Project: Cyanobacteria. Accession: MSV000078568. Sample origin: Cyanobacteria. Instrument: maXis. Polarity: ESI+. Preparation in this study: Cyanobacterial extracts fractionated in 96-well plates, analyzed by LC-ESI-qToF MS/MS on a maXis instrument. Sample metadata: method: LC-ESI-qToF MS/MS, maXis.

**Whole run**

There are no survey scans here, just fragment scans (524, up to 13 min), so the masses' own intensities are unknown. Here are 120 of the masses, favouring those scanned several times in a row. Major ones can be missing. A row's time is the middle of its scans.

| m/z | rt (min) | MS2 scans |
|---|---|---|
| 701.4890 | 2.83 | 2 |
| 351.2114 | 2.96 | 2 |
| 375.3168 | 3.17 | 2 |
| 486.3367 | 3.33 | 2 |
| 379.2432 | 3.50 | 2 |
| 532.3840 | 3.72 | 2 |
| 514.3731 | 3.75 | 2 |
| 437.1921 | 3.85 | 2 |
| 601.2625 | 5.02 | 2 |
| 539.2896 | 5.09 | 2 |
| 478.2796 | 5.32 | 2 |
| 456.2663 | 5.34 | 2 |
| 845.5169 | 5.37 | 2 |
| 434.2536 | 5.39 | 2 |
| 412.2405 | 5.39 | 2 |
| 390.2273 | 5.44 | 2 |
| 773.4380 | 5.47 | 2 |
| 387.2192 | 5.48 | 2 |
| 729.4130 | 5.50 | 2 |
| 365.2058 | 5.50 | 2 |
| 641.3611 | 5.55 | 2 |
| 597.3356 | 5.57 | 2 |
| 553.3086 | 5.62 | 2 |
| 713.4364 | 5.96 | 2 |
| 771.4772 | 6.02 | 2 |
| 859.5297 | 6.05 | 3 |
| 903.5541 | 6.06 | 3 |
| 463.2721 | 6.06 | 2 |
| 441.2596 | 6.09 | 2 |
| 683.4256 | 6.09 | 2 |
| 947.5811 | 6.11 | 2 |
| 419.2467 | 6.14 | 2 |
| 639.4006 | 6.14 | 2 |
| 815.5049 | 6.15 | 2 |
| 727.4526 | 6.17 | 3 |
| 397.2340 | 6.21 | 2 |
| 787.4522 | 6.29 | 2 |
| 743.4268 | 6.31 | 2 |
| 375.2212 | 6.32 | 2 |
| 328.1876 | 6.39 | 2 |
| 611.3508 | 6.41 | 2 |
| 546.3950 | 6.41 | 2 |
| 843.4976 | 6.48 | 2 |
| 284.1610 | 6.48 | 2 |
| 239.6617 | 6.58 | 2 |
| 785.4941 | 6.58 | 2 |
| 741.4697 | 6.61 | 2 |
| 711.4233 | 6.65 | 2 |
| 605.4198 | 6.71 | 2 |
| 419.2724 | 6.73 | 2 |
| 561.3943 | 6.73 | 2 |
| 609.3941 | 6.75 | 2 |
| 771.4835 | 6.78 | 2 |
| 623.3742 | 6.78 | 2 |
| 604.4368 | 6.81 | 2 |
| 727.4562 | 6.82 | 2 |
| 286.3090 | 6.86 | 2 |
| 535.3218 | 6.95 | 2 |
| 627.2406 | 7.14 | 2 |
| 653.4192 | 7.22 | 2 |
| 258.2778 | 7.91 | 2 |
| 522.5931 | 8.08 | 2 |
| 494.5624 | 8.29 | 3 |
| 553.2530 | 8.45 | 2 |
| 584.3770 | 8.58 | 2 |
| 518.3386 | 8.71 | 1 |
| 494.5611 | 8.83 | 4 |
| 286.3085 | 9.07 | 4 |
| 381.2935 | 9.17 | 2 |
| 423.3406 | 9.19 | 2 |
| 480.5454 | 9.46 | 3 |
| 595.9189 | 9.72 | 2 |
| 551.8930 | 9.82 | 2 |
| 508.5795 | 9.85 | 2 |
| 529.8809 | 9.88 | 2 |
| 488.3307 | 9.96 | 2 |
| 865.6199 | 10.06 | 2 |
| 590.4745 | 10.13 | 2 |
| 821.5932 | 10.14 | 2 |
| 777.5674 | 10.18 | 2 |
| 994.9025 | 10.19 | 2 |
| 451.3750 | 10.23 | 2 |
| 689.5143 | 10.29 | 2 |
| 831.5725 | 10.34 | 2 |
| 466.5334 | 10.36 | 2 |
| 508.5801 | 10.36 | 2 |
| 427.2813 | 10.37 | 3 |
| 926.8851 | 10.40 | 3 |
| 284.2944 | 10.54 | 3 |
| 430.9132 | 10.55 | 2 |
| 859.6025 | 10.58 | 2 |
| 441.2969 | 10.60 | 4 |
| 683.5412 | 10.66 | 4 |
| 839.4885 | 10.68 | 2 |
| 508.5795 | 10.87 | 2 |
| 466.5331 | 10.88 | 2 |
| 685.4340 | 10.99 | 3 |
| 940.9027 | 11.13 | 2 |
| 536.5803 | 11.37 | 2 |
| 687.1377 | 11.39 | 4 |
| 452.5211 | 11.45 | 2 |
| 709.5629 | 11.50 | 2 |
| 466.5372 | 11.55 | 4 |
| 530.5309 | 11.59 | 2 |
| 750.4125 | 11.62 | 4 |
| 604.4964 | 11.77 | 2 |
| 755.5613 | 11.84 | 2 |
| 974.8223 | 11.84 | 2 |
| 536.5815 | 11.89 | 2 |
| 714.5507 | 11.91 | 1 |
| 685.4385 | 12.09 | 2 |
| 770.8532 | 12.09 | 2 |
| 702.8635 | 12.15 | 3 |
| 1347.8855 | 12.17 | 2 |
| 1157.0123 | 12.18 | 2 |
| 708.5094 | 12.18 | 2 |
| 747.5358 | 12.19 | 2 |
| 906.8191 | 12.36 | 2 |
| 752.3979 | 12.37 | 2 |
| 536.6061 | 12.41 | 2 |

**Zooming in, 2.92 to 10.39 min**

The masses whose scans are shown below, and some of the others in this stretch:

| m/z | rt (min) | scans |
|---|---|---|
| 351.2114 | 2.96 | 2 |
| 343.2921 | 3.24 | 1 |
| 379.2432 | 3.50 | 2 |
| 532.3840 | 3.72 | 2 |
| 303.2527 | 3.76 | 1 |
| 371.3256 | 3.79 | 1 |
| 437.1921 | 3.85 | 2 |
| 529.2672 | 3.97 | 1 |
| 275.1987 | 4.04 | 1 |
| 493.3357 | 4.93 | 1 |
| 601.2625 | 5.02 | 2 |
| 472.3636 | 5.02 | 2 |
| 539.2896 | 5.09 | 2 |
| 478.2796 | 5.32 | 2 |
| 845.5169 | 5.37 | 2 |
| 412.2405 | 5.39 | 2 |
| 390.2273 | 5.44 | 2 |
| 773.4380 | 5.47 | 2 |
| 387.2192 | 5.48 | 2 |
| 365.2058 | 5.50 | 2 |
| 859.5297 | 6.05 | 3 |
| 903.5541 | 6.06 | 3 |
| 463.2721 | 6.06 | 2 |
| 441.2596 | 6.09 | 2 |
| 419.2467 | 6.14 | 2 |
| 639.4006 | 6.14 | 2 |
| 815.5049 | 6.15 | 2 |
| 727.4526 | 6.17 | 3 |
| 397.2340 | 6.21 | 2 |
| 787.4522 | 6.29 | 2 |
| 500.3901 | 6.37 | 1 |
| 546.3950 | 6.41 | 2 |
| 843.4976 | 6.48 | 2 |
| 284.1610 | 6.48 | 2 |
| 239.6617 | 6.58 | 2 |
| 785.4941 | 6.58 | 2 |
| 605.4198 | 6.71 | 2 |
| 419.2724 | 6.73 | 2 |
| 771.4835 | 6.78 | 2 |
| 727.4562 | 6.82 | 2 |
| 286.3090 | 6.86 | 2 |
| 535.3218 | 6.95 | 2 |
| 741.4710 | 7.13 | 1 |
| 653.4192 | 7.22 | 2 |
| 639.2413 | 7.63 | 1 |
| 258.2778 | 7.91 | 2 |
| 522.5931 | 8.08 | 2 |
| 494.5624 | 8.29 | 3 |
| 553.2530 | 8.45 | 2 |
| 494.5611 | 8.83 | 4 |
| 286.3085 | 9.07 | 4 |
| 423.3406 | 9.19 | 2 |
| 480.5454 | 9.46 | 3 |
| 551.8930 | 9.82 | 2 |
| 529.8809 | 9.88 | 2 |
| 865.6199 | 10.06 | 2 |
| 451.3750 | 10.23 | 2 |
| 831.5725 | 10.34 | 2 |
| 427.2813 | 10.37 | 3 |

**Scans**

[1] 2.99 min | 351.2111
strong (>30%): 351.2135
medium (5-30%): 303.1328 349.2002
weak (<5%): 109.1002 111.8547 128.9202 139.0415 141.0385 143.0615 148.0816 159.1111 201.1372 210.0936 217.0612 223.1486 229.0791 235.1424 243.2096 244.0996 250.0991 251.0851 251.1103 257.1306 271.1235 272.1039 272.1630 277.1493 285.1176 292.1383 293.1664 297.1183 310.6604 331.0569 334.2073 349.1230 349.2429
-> Ion formula probably C18H32NaO5+. This ion alone may not settle the call.

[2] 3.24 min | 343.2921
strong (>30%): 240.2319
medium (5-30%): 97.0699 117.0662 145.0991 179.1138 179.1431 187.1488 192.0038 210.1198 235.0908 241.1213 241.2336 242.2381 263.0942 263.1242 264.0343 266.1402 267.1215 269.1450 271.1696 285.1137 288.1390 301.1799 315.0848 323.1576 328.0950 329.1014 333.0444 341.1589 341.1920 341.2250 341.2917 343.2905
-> Ion formula probably C19H39N2O3+.

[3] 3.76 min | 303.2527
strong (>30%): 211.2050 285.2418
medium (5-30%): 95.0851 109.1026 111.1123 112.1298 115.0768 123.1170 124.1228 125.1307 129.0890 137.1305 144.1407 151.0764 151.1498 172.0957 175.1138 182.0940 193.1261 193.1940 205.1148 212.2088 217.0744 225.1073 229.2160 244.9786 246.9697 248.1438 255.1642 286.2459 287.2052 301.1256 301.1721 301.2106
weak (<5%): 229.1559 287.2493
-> Mass differences fit H2O to 285.2418. Probably MG 14:0, C17H34O4, as [M+H]+.

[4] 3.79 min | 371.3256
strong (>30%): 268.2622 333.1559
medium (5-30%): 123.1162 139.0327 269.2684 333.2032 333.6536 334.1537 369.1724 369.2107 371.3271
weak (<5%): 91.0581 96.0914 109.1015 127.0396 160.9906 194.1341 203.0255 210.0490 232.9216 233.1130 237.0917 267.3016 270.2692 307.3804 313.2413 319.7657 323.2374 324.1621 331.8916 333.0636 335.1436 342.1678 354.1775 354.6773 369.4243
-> Ion formula probably C21H43N2O3+. A better scan would help confirm this.

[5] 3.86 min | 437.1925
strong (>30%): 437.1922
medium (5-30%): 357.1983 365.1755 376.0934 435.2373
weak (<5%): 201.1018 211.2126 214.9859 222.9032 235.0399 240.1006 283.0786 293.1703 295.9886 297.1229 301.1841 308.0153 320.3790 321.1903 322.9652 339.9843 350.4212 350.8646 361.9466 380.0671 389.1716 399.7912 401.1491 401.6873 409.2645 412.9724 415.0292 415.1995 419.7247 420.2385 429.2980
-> Ion formula probably C24H30NaO6+. This ion alone may not settle the call.

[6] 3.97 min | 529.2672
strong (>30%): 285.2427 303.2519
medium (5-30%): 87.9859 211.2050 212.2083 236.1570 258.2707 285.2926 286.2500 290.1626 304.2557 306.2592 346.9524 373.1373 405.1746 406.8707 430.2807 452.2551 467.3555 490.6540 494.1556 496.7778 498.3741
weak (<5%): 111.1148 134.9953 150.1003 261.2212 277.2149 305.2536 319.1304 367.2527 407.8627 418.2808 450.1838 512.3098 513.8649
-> Probably SQMG 14:0, C23H44O11S, as [M+H]+.

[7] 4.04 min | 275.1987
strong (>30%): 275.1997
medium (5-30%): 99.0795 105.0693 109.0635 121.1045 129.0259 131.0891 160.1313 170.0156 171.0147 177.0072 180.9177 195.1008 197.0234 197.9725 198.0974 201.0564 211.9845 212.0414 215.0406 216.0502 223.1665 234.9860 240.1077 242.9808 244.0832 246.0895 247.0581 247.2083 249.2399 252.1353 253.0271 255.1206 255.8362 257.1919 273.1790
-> Ion formula probably C18H27O2+. Possibly formed in the source.

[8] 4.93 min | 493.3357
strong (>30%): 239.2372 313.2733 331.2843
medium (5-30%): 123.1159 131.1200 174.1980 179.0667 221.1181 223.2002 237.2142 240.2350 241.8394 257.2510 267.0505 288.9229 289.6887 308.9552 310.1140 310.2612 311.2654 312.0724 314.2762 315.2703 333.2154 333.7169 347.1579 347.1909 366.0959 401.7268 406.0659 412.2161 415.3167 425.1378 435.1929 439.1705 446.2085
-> Mass differences fit C6H10O5 to 331.2843, C6H12O6 to 313.2733. Tentatively the lipid MGMG 16:0 (C25H48O9, [M+H]+).

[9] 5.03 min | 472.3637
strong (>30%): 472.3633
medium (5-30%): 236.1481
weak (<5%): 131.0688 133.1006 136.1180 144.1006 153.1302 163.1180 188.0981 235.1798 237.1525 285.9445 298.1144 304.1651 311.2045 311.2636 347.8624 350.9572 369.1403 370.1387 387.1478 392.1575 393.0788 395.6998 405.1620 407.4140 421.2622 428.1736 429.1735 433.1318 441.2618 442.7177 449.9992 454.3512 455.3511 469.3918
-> Mass differences fit H2O to 454.3512. Ion formula probably C26H50NO6+.

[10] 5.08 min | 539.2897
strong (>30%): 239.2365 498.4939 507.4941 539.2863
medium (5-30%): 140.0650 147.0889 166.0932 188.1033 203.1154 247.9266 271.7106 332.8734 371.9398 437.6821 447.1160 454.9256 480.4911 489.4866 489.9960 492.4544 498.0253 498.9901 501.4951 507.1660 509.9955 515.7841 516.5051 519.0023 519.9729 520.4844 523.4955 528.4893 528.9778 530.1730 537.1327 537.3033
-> Ion formula probably C25H47O10S+. This ion alone may not settle the call. Some main peaks are unassigned, so the spectrum may be mixed.

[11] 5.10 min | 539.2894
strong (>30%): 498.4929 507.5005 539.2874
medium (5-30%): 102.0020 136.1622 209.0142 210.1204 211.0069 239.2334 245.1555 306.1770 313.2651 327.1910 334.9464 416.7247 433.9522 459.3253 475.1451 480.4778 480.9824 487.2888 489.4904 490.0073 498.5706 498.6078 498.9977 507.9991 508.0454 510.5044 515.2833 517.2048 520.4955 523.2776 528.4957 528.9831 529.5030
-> Ion formula probably C25H47O10S+. This ion alone may not settle the call. Some main peaks are unassigned, so the spectrum may be mixed.

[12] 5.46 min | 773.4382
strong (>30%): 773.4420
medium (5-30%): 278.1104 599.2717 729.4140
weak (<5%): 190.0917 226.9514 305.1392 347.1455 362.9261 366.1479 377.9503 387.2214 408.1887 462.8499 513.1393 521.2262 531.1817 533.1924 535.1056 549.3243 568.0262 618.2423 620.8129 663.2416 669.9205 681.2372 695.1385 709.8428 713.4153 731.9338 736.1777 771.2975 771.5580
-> Mass differences fit C2H4O2 to 713.4153. Ion formula probably C41H66NaO12+. A better scan would help confirm this.

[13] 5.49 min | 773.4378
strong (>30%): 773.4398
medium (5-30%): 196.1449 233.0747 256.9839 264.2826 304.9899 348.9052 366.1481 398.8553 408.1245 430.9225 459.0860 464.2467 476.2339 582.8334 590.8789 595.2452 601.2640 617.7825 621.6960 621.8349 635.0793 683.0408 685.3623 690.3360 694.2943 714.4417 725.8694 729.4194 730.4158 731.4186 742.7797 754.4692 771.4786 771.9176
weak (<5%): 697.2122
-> Ion formula probably C41H66NaO12+. A better scan would help confirm this.

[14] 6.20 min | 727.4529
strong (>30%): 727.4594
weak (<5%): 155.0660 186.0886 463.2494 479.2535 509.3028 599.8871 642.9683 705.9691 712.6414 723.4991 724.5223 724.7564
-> Ion formula probably C38H62N4NaO8+. The selected precursor is its M+2 isotope peak.

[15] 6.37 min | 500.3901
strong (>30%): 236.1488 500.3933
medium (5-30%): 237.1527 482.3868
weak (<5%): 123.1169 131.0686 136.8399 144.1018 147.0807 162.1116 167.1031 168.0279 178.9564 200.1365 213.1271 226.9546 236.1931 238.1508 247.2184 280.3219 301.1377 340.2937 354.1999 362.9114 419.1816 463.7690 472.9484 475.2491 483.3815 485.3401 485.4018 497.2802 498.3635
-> Ion formula probably C28H54NO6+. A better scan would help confirm this.

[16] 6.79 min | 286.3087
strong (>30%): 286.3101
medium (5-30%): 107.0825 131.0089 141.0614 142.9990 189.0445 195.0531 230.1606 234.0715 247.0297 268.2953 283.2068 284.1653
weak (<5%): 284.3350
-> Mass differences fit H2O to 268.2953. Ion formula probably C18H40NO+. A better scan would help confirm this.

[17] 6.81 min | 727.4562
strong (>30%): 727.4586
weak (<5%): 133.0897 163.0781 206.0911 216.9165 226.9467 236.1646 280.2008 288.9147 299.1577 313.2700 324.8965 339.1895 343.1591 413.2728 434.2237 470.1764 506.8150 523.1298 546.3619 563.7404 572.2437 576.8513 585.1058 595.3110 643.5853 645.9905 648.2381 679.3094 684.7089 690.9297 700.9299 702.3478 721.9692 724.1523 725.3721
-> Ion formula probably C38H62N4NaO8+. The selected precursor is its M+2 isotope peak.

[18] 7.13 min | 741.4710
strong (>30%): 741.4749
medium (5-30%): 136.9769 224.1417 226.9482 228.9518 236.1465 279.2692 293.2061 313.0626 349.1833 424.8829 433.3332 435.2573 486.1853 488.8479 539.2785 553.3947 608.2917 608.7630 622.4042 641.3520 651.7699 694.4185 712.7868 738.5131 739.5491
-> Ion formula probably C41H63N4O8+. The selected precursor is its M+2 isotope peak.

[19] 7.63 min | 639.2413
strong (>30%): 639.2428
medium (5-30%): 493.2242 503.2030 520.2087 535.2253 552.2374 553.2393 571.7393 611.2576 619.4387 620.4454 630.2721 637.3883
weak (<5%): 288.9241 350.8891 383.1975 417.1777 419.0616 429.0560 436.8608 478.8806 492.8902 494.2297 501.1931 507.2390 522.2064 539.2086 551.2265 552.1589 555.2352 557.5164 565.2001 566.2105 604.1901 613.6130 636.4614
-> Ion formula probably C32H40NaO12+.

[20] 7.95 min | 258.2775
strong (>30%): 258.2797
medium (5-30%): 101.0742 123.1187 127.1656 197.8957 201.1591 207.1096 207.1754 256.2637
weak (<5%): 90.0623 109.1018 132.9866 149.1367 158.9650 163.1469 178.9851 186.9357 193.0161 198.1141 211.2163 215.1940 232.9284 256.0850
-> Ion formula probably C16H36NO+. A better scan would help confirm this.

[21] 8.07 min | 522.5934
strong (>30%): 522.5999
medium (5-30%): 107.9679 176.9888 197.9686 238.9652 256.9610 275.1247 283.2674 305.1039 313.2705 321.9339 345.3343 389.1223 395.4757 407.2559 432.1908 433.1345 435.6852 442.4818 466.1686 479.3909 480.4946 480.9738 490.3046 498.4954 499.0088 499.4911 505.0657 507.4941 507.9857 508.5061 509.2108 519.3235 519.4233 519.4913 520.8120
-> Ion formula probably C36H76N+. A better scan would help confirm this. Some main peaks are unassigned, so the spectrum may be mixed.

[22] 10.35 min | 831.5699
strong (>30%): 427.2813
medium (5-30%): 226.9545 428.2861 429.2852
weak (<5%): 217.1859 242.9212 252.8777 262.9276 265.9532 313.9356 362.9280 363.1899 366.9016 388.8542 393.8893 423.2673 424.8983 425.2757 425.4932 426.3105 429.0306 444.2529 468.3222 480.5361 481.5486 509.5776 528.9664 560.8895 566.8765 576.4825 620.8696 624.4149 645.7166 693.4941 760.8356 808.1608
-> Ion formula probably C50H80NaO8+.

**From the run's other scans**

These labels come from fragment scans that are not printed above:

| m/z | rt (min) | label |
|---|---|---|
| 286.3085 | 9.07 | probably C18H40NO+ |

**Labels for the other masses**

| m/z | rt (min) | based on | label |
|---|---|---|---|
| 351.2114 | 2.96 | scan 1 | tentatively C18H32NaO5+ |
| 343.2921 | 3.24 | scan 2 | tentatively C19H39N2O3+ |
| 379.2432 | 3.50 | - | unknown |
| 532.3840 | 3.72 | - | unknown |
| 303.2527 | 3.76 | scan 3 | likely MG 14:0, C17H34O4 [M+H]+ |
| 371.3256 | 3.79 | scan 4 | tentatively C21H43N2O3+ |
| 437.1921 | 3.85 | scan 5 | tentatively C24H30NaO6+ |
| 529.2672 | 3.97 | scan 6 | likely SQMG 14:0, C23H44O11S [M+H]+ |
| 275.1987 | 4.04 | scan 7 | tentatively C18H27O2+ |
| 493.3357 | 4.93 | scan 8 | tentatively MGMG 16:0, C25H48O9 [M+H]+ |
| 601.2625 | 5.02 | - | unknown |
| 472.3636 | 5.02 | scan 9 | tentatively C26H50NO6+ |
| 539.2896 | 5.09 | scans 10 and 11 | tentatively C25H47O10S+ (the spectrum may be mixed) |
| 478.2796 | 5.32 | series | likely an ethoxylated polymer, one of a series 44.026 Da apart in neutral mass |
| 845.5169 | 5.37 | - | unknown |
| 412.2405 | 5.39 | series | likely an ethoxylated polymer, one of a series 44.026 Da apart in neutral mass |
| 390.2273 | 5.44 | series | likely an ethoxylated polymer, one of a series 44.026 Da apart in neutral mass |
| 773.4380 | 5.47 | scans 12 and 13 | tentatively C41H66NaO12+, in a PEG-type series, so probably a contaminant |
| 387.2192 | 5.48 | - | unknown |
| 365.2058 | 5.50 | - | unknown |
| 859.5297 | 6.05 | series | likely an ethoxylated polymer, one of a series 44.026 Da apart in neutral mass |
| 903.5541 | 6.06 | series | likely an ethoxylated polymer, one of a series 44.026 Da apart in neutral mass |
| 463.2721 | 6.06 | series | likely an ethoxylated polymer, one of a series 44.026 Da apart in neutral mass |
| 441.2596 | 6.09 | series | likely an ethoxylated polymer, one of a series 44.026 Da apart in neutral mass |
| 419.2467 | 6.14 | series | likely an ethoxylated polymer, one of a series 44.026 Da apart in neutral mass |
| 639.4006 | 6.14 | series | likely an ethoxylated polymer, one of a series 44.026 Da apart in neutral mass |
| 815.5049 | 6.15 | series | likely an ethoxylated polymer, one of a series 44.026 Da apart in neutral mass |
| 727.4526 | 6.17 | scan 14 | perhaps an isotope peak of C38H62N4NaO8+, in a PEG-type series, so probably a contaminant |
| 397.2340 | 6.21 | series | likely an ethoxylated polymer, one of a series 44.026 Da apart in neutral mass |
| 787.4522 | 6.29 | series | likely an ethoxylated polymer, one of a series 44.026 Da apart in neutral mass |
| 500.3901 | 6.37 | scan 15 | tentatively C28H54NO6+ |
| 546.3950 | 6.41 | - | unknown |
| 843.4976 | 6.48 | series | likely an ethoxylated polymer, one of a series 44.026 Da apart in neutral mass |
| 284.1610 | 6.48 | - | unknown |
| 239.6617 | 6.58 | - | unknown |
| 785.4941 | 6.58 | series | likely an ethoxylated polymer, one of a series 44.026 Da apart in neutral mass |
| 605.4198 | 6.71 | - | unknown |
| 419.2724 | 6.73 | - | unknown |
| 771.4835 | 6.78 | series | likely an ethoxylated polymer, one of a series 44.026 Da apart in neutral mass |
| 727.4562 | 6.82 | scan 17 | perhaps an isotope peak of C38H62N4NaO8+, in a PEG-type series, so probably a contaminant |
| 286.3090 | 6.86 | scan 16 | tentatively C18H40NO+ |
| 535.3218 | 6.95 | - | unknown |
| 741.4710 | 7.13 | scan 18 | perhaps an isotope peak of C41H63N4O8+ |
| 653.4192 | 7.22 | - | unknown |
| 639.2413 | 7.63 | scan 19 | tentatively C32H40NaO12+ |
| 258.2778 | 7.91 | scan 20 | tentatively C16H36NO+ |
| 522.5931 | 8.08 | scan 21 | tentatively C36H76N+ (the spectrum may be mixed) |
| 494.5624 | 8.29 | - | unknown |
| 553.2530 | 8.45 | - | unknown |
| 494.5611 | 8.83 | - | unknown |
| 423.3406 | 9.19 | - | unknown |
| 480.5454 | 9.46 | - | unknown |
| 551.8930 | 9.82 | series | likely an ethoxylated polymer, one of a series 44.026 Da apart in neutral mass |
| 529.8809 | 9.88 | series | likely an ethoxylated polymer, one of a series 44.026 Da apart in neutral mass |
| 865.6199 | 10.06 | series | likely an ethoxylated polymer, one of a series 44.026 Da apart in neutral mass |
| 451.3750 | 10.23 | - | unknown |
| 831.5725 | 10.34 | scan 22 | tentatively C50H80NaO8+ |
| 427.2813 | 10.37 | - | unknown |